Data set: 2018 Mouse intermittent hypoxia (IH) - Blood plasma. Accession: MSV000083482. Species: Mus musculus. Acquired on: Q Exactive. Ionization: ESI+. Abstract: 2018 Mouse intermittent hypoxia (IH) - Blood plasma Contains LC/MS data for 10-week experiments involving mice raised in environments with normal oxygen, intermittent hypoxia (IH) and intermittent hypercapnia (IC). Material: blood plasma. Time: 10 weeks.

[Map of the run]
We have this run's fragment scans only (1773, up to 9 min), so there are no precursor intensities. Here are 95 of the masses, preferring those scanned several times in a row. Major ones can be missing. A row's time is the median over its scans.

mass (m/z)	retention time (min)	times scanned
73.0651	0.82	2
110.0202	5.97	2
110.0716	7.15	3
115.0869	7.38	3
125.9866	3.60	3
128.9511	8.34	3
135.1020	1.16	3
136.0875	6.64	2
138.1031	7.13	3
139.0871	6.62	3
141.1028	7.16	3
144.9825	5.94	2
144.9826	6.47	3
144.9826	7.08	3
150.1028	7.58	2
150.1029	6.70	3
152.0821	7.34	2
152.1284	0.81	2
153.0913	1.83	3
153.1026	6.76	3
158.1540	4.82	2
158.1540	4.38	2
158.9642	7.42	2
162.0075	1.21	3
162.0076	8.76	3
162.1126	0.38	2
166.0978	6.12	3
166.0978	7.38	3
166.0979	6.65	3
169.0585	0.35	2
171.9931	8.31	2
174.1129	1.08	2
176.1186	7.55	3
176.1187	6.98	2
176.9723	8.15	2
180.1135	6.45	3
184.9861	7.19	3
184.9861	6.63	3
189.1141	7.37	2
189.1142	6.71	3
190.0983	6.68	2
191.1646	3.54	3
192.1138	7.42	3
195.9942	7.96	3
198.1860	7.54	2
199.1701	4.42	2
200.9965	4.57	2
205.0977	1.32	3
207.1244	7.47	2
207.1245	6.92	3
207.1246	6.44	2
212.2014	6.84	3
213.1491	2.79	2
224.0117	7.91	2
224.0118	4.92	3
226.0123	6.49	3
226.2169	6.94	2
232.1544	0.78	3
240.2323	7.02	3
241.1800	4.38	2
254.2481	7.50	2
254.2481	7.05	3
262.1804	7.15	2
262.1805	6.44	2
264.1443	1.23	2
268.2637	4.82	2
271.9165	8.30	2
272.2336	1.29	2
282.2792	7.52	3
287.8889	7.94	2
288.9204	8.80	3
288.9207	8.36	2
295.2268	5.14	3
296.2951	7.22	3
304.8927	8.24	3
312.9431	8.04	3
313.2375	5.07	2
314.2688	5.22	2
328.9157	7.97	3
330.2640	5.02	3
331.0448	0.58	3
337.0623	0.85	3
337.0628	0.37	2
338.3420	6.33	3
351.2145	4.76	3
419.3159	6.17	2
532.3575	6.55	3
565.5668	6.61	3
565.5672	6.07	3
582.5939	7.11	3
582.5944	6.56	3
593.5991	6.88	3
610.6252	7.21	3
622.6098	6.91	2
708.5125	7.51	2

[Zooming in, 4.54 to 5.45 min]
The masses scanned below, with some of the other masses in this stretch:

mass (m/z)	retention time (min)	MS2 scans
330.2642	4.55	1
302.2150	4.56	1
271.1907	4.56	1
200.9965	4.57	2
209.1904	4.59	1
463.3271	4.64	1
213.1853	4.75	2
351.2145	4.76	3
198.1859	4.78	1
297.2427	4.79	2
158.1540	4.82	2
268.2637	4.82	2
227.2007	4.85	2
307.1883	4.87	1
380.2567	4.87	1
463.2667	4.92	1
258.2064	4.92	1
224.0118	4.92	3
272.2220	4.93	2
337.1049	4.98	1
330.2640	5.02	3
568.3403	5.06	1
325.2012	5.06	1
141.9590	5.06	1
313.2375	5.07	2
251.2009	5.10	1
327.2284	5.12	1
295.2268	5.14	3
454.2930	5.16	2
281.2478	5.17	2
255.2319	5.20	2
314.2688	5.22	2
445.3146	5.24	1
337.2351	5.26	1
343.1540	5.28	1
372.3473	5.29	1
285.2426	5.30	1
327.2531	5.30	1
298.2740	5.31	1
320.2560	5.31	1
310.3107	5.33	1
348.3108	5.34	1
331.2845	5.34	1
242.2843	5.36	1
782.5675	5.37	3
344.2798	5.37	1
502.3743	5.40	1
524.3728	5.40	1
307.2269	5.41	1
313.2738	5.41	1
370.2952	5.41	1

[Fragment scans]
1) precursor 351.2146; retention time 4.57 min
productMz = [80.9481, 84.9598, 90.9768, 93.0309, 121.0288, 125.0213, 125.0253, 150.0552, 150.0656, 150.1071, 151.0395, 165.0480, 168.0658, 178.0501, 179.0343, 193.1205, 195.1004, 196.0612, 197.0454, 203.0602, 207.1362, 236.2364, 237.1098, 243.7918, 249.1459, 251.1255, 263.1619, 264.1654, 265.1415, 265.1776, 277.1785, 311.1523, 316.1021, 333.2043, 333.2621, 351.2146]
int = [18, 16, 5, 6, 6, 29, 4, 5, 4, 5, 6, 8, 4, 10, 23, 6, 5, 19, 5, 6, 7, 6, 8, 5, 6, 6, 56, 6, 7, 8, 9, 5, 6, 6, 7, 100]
Likely formula C18H32O5 ([M+Na]+, ion C18H32NaO5+). Confidence 0.80.
Peaks: 351.2146: precursor; 333.2043: C18H30NaO4+; 277.1785: C15H26NaO3+; 265.1776: C14H26NaO3+; 265.1415: C13H22NaO4+; 263.1619: C14H24NaO3+; 251.1255: C12H20NaO4+; 249.1459: C13H22NaO3+; 237.1098: C11H18NaO4+; 207.1362: C11H20NaO2+; 195.1004: C9H16NaO3+; 193.1205: C10H18NaO2+; 151.0395: C8H7O3+; 125.0213: C4H6NaO3+; 121.0288: C7H5O2+; 93.0309: C4H6NaO+

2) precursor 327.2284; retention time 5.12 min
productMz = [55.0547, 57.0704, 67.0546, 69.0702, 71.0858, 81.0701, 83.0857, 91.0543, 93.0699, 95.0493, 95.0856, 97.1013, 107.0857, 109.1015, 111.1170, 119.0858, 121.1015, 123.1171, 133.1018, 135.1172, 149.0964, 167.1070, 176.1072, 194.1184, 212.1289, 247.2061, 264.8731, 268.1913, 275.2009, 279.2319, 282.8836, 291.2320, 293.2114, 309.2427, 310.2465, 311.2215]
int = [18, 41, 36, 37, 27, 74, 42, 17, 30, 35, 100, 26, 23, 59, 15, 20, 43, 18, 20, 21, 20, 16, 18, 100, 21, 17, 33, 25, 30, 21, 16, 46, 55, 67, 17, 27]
By mass alone: 149.0964 C10H13O+, 135.1172 C10H15+, 133.1018 C10H13+, 123.1171 C9H15+, 121.1015 C9H13+, 119.0858 C9H11+, 111.1170 C8H15+, 109.1015 C8H13+, 107.0857 C8H11+, 97.1013 C7H13+, 95.0856 C7H11+, 95.0493 C6H7O+, 93.0699 C7H9+, 91.0543 C7H7+, 83.0857 C6H11+, 81.0701 C6H9+, 71.0858 C5H11+, 69.0702 C5H9+, 67.0546 C5H7+, 57.0704 C4H9+, 55.0547 C4H7+. Commonly read as 91.0543 (benzyl or tropylium), though other structures fit. Tentative formulas, best first: C17H31N2O4+, score 0.24.

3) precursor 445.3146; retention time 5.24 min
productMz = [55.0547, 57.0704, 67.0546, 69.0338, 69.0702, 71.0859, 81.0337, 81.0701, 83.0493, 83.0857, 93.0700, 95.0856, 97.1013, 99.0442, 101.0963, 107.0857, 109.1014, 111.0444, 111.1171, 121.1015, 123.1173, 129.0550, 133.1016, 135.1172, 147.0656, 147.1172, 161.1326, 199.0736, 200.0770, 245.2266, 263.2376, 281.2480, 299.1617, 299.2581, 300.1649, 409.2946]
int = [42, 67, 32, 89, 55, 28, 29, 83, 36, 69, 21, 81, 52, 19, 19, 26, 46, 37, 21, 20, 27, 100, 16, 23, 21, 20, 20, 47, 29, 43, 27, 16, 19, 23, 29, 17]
Ion formula C24H45O7+; adduct and structure open. Confidence 0.91.
Peaks: 409.2946: C24H41O5+; 299.2581: C18H35O3+; 281.2480: C18H33O2+; 263.2376: C18H31O+; 161.1326: C12H17+; 147.1172: C11H15+; 147.0656: C6H11O4+; 135.1172: C10H15+; 133.1016: C10H13+; 129.0550: C6H9O3+; 123.1173: C9H15+; 121.1015: C9H13+; 111.1171: C8H15+; 111.0444: C6H7O2+; 109.1014: C8H13+; 107.0857: C8H11+; 101.0963: C6H13O+; 99.0442: C5H7O2+; 97.1013: C7H13+; 95.0856: C7H11+; 93.0700: C7H9+; 83.0857: C6H11+; 83.0493: C5H7O+; 81.0701: C6H9+; 81.0337: C5H5O+; 71.0859: C5H11+; 69.0702: C5H9+; 69.0338: C4H5O+; 67.0546: C5H7+; 57.0704: C4H9+; 55.0547: C4H7+

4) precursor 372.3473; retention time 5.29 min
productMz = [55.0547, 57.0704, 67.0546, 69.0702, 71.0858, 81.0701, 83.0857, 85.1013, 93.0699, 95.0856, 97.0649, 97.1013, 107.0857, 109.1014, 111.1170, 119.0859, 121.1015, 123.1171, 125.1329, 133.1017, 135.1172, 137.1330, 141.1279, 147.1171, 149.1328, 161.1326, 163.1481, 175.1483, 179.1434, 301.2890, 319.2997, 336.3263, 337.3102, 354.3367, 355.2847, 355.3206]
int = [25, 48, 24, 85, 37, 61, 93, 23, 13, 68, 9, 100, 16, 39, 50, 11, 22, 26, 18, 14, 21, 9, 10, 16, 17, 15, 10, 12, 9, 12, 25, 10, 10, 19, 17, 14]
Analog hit: FA 22:1 amide | [M+H]+ | delta +34.0055 | +H2O2. 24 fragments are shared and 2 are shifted. Ion C22H46NO3+, neutral C22H45NO3. Treat the relationship as a lead only.
Peaks: 355.3206: C22H43O3+; 337.3102: C22H41O2+; 163.1481: C12H19+; 149.1328: C11H17+; 137.1330: C10H17+; 135.1172: C10H15+; 125.1329: C9H17+; 123.1171: C9H15+; 121.1015: C9H13+; 111.1170: C8H15+; 109.1014: C8H13+; 107.0857: C8H11+; 97.1013: C7H13+; 97.0649: C6H9O+; 95.0856: C7H11+; 93.0699: C7H9+; 85.1013: C6H13+; 83.0857: C6H11+; 81.0701: C6H9+; 71.0858: C5H11+; 69.0702: C5H9+; 67.0546: C5H7+; 57.0704: C4H9+; 55.0547: C4H7+

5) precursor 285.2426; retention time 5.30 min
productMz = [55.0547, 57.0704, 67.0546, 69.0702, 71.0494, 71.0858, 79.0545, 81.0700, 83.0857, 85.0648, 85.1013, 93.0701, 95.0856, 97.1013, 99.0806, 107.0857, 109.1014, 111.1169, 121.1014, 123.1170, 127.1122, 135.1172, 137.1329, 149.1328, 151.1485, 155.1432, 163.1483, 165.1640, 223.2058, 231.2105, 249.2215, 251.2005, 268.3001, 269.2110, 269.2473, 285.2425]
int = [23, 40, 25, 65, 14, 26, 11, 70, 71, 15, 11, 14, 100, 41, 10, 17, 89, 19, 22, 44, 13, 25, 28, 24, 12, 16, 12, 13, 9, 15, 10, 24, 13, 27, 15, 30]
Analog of FA 16:1; mass difference +30.0106, +CH2O. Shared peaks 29, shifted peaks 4. Ion C17H33O3+, neutral C17H32O3. The link is tentative.
Peaks: 285.2425: precursor; 249.2215: C17H29O+; 165.1640: C12H21+; 155.1432: C10H19O+; 151.1485: C11H19+; 149.1328: C11H17+; 137.1329: C10H17+; 135.1172: C10H15+; 127.1122: C8H15O+; 123.1170: C9H15+; 121.1014: C9H13+; 111.1169: C8H15+; 109.1014: C8H13+; 107.0857: C8H11+; 99.0806: C6H11O+; 97.1013: C7H13+; 95.0856: C7H11+; 93.0701: C7H9+; 85.1013: C6H13+; 85.0648: C5H9O+; 83.0857: C6H11+; 81.0700: C6H9+; 79.0545: C6H7+; 71.0858: C5H11+; 71.0494: C4H7O+; 69.0702: C5H9+; 67.0546: C5H7+; 57.0704: C4H9+; 55.0547: C4H7+

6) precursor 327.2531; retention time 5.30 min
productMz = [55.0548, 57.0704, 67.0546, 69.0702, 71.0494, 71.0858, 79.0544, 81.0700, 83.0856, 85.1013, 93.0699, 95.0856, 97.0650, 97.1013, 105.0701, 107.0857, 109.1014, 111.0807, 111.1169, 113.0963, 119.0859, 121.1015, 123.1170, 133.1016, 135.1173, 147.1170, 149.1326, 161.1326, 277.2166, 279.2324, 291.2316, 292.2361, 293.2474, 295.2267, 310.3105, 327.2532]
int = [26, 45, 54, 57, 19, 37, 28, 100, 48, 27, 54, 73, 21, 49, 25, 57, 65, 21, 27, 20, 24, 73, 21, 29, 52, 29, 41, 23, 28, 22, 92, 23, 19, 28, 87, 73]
Best ion formula, uncertain: C19H35O4+. Confidence 0.80.
Peaks: 327.2532: precursor; 295.2267: C18H31O3+; 291.2316: C19H31O2+; 279.2324: C18H31O2+; 277.2166: C18H29O2+; 161.1326: C12H17+; 149.1326: C11H17+; 147.1170: C11H15+; 135.1173: C10H15+; 133.1016: C10H13+; 123.1170: C9H15+; 121.1015: C9H13+; 119.0859: C9H11+; 113.0963: C7H13O+; 111.1169: C8H15+; 111.0807: C7H11O+; 109.1014: C8H13+; 107.0857: C8H11+; 105.0701: C8H9+; 97.1013: C7H13+; 97.0650: C6H9O+; 95.0856: C7H11+; 93.0699: C7H9+; 85.1013: C6H13+; 83.0856: C6H11+; 81.0700: C6H9+; 79.0544: C6H7+; 71.0858: C5H11+; 71.0494: C4H7O+; 69.0702: C5H9+; 67.0546: C5H7+; 57.0704: C4H9+; 55.0548: C4H7+

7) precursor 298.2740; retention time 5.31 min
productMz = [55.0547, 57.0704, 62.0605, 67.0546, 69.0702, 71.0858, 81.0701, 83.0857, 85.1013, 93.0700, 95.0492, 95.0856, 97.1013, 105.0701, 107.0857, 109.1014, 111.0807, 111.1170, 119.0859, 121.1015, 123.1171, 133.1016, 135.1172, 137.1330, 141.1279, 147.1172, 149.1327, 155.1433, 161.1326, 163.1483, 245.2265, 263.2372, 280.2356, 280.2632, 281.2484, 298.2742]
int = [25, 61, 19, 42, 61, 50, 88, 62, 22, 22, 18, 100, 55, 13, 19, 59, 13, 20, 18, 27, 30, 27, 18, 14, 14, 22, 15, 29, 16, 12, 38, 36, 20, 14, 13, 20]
Ion formula C18H36NO2+; adduct and structure open. Confidence 1.00.
Peaks: 298.2742: precursor; 281.2484: C18H33O2+; 280.2632: C18H34NO+; 263.2372: C18H31O+; 245.2265: C18H29+; 163.1483: C12H19+; 161.1326: C12H17+; 155.1433: C10H19O+; 149.1327: C11H17+; 147.1172: C11H15+; 141.1279: C9H17O+; 137.1330: C10H17+; 135.1172: C10H15+; 133.1016: C10H13+; 123.1171: C9H15+; 121.1015: C9H13+; 119.0859: C9H11+; 111.1170: C8H15+; 111.0807: C7H11O+; 109.1014: C8H13+; 107.0857: C8H11+; 105.0701: C8H9+; 97.1013: C7H13+; 95.0856: C7H11+; 95.0492: C6H7O+; 93.0700: C7H9+; 85.1013: C6H13+; 83.0857: C6H11+; 81.0701: C6H9+; 71.0858: C5H11+; 69.0702: C5H9+; 67.0546: C5H7+; 62.0605: C2H8NO+; 57.0704: C4H9+; 55.0547: C4H7+

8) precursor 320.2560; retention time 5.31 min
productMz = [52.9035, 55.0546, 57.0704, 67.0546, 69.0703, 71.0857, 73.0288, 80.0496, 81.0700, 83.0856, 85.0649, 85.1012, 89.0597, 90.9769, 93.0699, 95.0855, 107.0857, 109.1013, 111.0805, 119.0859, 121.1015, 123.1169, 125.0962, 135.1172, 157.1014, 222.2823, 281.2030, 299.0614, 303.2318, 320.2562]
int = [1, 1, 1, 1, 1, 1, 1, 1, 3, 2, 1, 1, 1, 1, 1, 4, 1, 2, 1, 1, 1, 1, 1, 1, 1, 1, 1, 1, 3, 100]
Ion formula C18H35NNaO2+; adduct and structure open. Another ion of the same compound would help confirm this. Confidence 0.93.
Peaks: 320.2562: precursor; 135.1172: C10H15+; 125.0962: C8H13O+; 123.1169: C9H15+; 121.1015: C9H13+; 119.0859: C9H11+; 111.0805: C7H11O+; 109.1013: C8H13+; 107.0857: C8H11+; 95.0855: C7H11+; 93.0699: C7H9+; 85.1012: C6H13+; 85.0649: C5H9O+; 83.0856: C6H11+; 81.0700: C6H9+; 80.0496: C5H6N+; 73.0288: C3H5O2+; 71.0857: C5H11+; 69.0703: C5H9+; 67.0546: C5H7+; 57.0704: C4H9+; 55.0546: C4H7+

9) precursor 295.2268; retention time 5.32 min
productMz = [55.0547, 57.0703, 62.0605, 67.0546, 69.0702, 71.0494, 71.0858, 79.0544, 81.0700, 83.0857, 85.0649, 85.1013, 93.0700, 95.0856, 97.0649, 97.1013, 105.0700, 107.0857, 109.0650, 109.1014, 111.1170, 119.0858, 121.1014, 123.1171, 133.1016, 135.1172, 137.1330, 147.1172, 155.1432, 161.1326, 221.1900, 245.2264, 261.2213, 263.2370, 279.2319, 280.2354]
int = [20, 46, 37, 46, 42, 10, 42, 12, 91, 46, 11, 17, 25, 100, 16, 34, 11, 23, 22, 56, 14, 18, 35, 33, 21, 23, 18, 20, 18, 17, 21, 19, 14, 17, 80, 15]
Ion formula C18H31O3+; adduct and structure open. Confidence 1.00.
Peaks: 221.1900: C15H25O+; 161.1326: C12H17+; 155.1432: C10H19O+; 147.1172: C11H15+; 137.1330: C10H17+; 135.1172: C10H15+; 133.1016: C10H13+; 123.1171: C9H15+; 121.1014: C9H13+; 119.0858: C9H11+; 111.1170: C8H15+; 109.1014: C8H13+; 109.0650: C7H9O+; 107.0857: C8H11+; 105.0700: C8H9+; 97.1013: C7H13+; 97.0649: C6H9O+; 95.0856: C7H11+; 93.0700: C7H9+; 85.1013: C6H13+; 85.0649: C5H9O+; 83.0857: C6H11+; 81.0700: C6H9+; 79.0544: C6H7+; 71.0858: C5H11+; 71.0494: C4H7O+; 69.0702: C5H9+; 67.0546: C5H7+; 57.0703: C4H9+; 55.0547: C4H7+

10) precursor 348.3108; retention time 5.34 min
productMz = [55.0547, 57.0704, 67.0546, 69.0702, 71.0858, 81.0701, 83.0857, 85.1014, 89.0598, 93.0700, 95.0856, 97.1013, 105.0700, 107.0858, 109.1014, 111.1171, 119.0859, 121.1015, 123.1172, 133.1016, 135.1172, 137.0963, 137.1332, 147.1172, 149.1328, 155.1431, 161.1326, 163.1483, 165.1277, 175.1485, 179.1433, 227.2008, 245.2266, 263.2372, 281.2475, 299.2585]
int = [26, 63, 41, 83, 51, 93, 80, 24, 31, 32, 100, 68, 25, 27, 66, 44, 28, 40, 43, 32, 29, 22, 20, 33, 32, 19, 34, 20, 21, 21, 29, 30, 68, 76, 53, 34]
Likely formula C19H38O4 ([M+NH4]+, ion C19H42NO4+). Confidence 0.99. Class: Fatty Acyls.
Ranked candidates for C19H38O4 [M+NH4]+: 9-hydroxy-10-methoxyoctadecanoic acid, CCCCCCCCC(OC)C(O)CCCCCCCC(=O)O: 0.23; methyl 9,18-dihydroxyoctadecanoate, COC(=O)CCCCCCCC(O)CCCCCCCCCO: 0.08; 10-hydroxy-9-methoxyoctadecanoic acid, CCCCCCCCC(O)C(CCCCCCCC(=O)O)OC: 0.07; methyl 10,18-dihydroxyoctadecanoate, COC(=O)CCCCCCCCC(O)CCCCCCCCO: 0.04; other: 0.58
Peaks: 299.2585: C18H35O3+; 281.2475: C18H33O2+; 263.2372: C18H31O+; 245.2266: C18H29+; 179.1433: C12H19O+; 175.1485: C13H19+; 165.1277: C11H17O+; 163.1483: C12H19+; 161.1326: C12H17+; 155.1431: C10H19O+; 149.1328: C11H17+; 147.1172: C11H15+; 137.1332: C10H17+; 137.0963: C9H13O+; 135.1172: C10H15+; 133.1016: C10H13+; 123.1172: C9H15+; 121.1015: C9H13+; 119.0859: C9H11+; 111.1171: C8H15+; 109.1014: C8H13+; 107.0858: C8H11+; 105.0700: C8H9+; 97.1013: C7H13+; 95.0856: C7H11+; 93.0700: C7H9+; 85.1014: C6H13+; 83.0857: C6H11+; 81.0701: C6H9+; 71.0858: C5H11+; 69.0702: C5H9+; 67.0546: C5H7+; 57.0704: C4H9+; 55.0547: C4H7+

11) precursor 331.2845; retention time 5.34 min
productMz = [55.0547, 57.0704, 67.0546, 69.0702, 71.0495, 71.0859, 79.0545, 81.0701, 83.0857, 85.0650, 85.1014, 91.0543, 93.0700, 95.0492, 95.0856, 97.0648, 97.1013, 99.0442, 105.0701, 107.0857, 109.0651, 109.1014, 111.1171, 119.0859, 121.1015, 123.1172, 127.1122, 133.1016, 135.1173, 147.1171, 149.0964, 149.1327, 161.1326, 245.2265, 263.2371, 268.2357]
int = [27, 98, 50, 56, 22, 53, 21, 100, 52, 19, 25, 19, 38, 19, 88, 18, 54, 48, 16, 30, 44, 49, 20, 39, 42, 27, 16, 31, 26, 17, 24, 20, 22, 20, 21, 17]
Appears at about the same time as scan 10, and together they fit one molecule, C19H38O4, as [M+NH4]+ there and [M+H]+ here. So this ion is probably C19H39O4+.
Peaks: 161.1326: C12H17+; 149.1327: C11H17+; 147.1171: C11H15+; 135.1173: C10H15+; 127.1122: C8H15O+; 123.1172: C9H15+; 121.1015: C9H13+; 119.0859: C9H11+; 111.1171: C8H15+; 109.1014: C8H13+; 107.0857: C8H11+; 105.0701: C8H9+; 97.1013: C7H13+; 97.0648: C6H9O+; 95.0856: C7H11+; 95.0492: C6H7O+; 93.0700: C7H9+; 91.0543: C7H7+; 85.1014: C6H13+; 85.0650: C5H9O+; 83.0857: C6H11+; 81.0701: C6H9+; 79.0545: C6H7+; 71.0859: C5H11+; 69.0702: C5H9+; 67.0546: C5H7+; 57.0704: C4H9+; 55.0547: C4H7+

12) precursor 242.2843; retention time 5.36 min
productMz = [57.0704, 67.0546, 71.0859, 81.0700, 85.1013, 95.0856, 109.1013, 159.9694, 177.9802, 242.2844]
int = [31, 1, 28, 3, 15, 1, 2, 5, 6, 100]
Ion formula C16H36N+; adduct and structure open. Confidence 1.00. Class: Organonitrogen compounds.
Peaks: 242.2844: precursor; 85.1013: C6H13+; 71.0859: C5H11+; 57.0704: C4H9+

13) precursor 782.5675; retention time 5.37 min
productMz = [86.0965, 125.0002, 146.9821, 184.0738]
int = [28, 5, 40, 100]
Ion formula C42H82NNaO8P+; adduct and structure open. Confidence 0.95. Class: Glycerophospholipids.
Peaks: 146.9821: C2H5NaO4P+; 86.0965: C5H12N+

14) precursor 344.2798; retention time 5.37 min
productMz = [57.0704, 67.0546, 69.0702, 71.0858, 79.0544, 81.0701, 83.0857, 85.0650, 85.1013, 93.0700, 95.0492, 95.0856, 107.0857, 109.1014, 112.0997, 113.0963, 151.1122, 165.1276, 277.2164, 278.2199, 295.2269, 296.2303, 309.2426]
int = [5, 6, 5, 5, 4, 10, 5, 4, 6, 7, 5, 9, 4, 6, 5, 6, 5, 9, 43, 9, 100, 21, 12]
Likely formula C19H34O4 ([M+NH4]+, ion C19H38NO4+). Confidence 0.95. Class: Fatty Acyls.
Peaks: 309.2426: C19H33O3+; 295.2269: C18H31O3+; 277.2164: C18H29O2+; 165.1276: C11H17O+; 151.1122: C10H15O+; 113.0963: C7H13O+; 109.1014: C8H13+; 107.0857: C8H11+; 95.0856: C7H11+; 95.0492: C6H7O+; 93.0700: C7H9+; 85.1013: C6H13+; 85.0650: C5H9O+; 83.0857: C6H11+; 81.0701: C6H9+; 79.0544: C6H7+; 71.0858: C5H11+; 69.0702: C5H9+; 67.0546: C5H7+; 57.0704: C4H9+

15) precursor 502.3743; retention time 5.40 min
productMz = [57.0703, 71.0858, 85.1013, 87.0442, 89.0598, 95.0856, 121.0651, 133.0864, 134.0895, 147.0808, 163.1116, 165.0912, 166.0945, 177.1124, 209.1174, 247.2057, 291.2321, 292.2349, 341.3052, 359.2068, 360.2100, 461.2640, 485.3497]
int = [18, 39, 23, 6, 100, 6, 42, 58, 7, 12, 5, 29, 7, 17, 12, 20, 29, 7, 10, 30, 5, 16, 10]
Likely formula C27H48O7 ([M+NH4]+, ion C27H52NO7+). Confidence 0.96. Class: Benzene and substituted derivatives.
Ranked candidates for C27H48O7 [M+NH4]+: CCCCCCC(C)(C)c1ccc(OCCOCCOCCOCCOCCOCCO)cc1: 0.21; CCCCCCCCCc1ccc(OCCOCCOCCOCCOCCOCCO)cc1: 0.14; other: 0.65
Peaks: 485.3497: C27H49O7+; 359.2068: C18H31O7+; 341.3052: C21H41O3+; 247.2057: C17H27O+; 209.1174: C12H17O3+; 165.0912: C10H13O2+; 163.1116: C11H15O+; 147.0808: C10H11O+; 121.0651: C8H9O+; 95.0856: C7H11+; 87.0442: C4H7O2+; 85.1013: C6H13+; 71.0858: C5H11+; 57.0703: C4H9+

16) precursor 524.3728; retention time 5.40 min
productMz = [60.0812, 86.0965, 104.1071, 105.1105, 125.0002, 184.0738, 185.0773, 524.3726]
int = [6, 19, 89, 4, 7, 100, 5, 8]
LPC 18:0, C26H54NO7P, [M+H]+; lysophosphatidylcholine by its class-specific fragments.
Peaks: 524.3726: precursor; 184.0738: C5H15NO4P+; 125.0002: C2H6O4P+; 104.1071: C5H14NO+; 86.0965: C5H12N+; 60.0812: C3H10N+

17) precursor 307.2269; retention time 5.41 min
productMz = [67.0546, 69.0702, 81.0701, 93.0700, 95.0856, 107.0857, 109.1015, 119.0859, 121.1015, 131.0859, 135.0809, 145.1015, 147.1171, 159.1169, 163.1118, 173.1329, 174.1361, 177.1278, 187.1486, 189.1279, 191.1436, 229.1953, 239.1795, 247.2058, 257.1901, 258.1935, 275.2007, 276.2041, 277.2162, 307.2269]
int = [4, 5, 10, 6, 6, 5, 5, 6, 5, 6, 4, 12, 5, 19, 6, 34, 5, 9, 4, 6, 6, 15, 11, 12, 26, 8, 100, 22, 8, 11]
Ion formula C19H31O3+; adduct and structure open. Confidence 1.00.
Ranked candidates for C19H30O3 [M+H]+: CCC=CCC1=C(CCCCCCCC(=O)OC)CCC1=O (in silico): 0.08; CCCCC=CC1=C(CCCCCCC(=O)OC)C(=O)CC1: 0.05; CCCC=CC1=C(CCCCCCCC(=O)OC)C(=O)CC1: 0.05; other: 0.82
Peaks: 307.2269: precursor; 277.2162: C18H29O2+; 275.2007: C18H27O2+; 257.1901: C18H25O+; 247.2058: C17H27O+; 239.1795: C18H23+; 229.1953: C17H25+; 191.1436: C13H19O+; 189.1279: C13H17O+; 187.1486: C14H19+; 177.1278: C12H17O+; 173.1329: C13H17+; 163.1118: C11H15O+; 159.1169: C12H15+; 147.1171: C11H15+; 145.1015: C11H13+; 135.0809: C9H11O+; 131.0859: C10H11+; 121.1015: C9H13+; 119.0859: C9H11+; 109.1015: C8H13+; 107.0857: C8H11+; 95.0856: C7H11+; 93.0700: C7H9+; 81.0701: C6H9+; 69.0702: C5H9+; 67.0546: C5H7+

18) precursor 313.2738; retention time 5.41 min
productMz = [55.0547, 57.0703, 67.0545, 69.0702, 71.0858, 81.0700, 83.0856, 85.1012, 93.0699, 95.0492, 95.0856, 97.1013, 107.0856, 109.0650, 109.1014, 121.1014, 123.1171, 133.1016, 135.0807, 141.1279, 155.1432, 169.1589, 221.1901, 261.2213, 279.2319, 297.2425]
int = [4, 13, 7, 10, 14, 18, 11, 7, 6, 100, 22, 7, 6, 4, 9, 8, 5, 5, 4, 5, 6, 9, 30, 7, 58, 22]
Likely formula C19H36O3 ([M+H]+, ion C19H37O3+). Confidence 0.75.
Peaks: 297.2425: C18H33O3+; 279.2319: C18H31O2+; 261.2213: C18H29O+; 169.1589: C11H21O+; 155.1432: C10H19O+; 141.1279: C9H17O+; 135.0807: C9H11O+; 133.1016: C10H13+; 123.1171: C9H15+; 121.1014: C9H13+; 109.1014: C8H13+; 109.0650: C7H9O+; 107.0856: C8H11+; 97.1013: C7H13+; 95.0856: C7H11+; 95.0492: C6H7O+; 93.0699: C7H9+; 85.1012: C6H13+; 83.0856: C6H11+; 81.0700: C6H9+; 71.0858: C5H11+; 69.0702: C5H9+; 67.0545: C5H7+; 57.0703: C4H9+; 55.0547: C4H7+

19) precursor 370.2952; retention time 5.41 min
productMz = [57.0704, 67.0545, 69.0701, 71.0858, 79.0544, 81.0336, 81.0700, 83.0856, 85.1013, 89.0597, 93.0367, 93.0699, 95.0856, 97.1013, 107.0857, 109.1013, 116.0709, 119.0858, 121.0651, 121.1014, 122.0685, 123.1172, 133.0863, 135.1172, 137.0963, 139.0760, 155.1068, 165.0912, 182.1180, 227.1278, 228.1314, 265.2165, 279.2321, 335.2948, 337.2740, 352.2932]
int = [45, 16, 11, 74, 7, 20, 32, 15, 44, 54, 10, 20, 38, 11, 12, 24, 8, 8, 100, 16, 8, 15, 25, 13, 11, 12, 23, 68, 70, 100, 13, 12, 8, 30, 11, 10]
Ion formula C21H40NO4+; adduct and structure open. Confidence 0.98.
Peaks: 279.2321: C18H31O2+; 265.2165: C17H29O2+; 227.1278: C12H19O4+; 182.1180: C10H16NO2+; 165.0912: C10H13O2+; 155.1068: C9H15O2+; 139.0760: C8H11O2+; 137.0963: C9H13O+; 135.1172: C10H15+; 123.1172: C9H15+; 121.1014: C9H13+; 121.0651: C8H9O+; 119.0858: C9H11+; 109.1013: C8H13+; 107.0857: C8H11+; 97.1013: C7H13+; 95.0856: C7H11+; 93.0699: C7H9+; 85.1013: C6H13+; 83.0856: C6H11+; 81.0700: C6H9+; 81.0336: C5H5O+; 79.0544: C6H7+; 71.0858: C5H11+; 69.0701: C5H9+; 67.0545: C5H7+; 57.0704: C4H9+

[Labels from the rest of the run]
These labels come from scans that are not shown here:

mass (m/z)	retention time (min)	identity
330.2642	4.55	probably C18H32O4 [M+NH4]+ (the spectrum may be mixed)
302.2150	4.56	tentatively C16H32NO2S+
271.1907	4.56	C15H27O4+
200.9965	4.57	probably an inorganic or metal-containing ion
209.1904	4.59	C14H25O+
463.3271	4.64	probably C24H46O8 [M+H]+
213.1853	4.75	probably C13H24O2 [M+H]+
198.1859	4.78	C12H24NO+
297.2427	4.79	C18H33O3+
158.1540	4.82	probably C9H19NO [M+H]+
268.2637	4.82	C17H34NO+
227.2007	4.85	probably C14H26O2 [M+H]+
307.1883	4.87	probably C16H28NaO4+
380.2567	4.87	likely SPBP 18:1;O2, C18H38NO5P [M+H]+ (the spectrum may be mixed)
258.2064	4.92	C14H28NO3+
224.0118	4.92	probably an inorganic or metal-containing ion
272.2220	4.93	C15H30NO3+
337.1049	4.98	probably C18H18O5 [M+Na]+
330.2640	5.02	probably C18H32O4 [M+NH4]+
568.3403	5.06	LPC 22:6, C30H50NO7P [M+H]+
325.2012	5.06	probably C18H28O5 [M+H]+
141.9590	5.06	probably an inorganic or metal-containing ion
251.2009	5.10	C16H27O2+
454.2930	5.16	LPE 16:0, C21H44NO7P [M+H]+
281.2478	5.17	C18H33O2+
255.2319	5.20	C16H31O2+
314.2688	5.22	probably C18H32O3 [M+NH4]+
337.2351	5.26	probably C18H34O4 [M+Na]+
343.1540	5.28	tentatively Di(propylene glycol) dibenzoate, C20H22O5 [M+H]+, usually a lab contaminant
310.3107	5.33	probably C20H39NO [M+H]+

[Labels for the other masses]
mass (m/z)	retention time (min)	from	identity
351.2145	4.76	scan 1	probably C18H32O5 [M+Na]+
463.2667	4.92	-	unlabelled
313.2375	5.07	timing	probably [M+H]+ of the molecule that gives 330.2640 (C18H32O4)
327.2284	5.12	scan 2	unlabelled
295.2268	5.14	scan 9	C18H31O3+
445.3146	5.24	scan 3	C24H45O7+
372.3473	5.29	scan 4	probably C22H45NO3 [M+H]+
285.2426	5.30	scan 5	C17H33O3+
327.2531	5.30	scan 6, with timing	probably [M+H]+ of the molecule that gives 344.2798 (C19H34O4)
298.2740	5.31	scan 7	C18H36NO2+
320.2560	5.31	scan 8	probably C18H35NNaO2+
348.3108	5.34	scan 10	probably C19H38O4 [M+NH4]+
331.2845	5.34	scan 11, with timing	probably [M+H]+ of the molecule that gives 348.3108 (C19H38O4)
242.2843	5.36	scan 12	C16H36N+
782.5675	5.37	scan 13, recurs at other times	C42H82NNaO8P+ (perhaps background, or a peak's tail)
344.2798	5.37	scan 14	probably C19H34O4 [M+NH4]+
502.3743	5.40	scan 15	probably C27H48O7 [M+NH4]+
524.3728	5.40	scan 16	LPC 18:0, C26H54NO7P [M+H]+
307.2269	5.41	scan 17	C19H31O3+
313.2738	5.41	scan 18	probably C19H36O3 [M+H]+
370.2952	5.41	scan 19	C21H40NO4+

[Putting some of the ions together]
- At 5.02 min, 2 masses probably come from one molecule, C18H32O4: 330.2640 [M+NH4]+ and 313.2375 [M+H]+.
- At 5.34 min, 2 masses probably come from one molecule, C19H38O4: 348.3108 [M+NH4]+ and 331.2845 [M+H]+.
- At 5.37 min, 2 masses probably come from one molecule, C19H34O4: 344.2798 [M+NH4]+ and 327.2531 [M+H]+.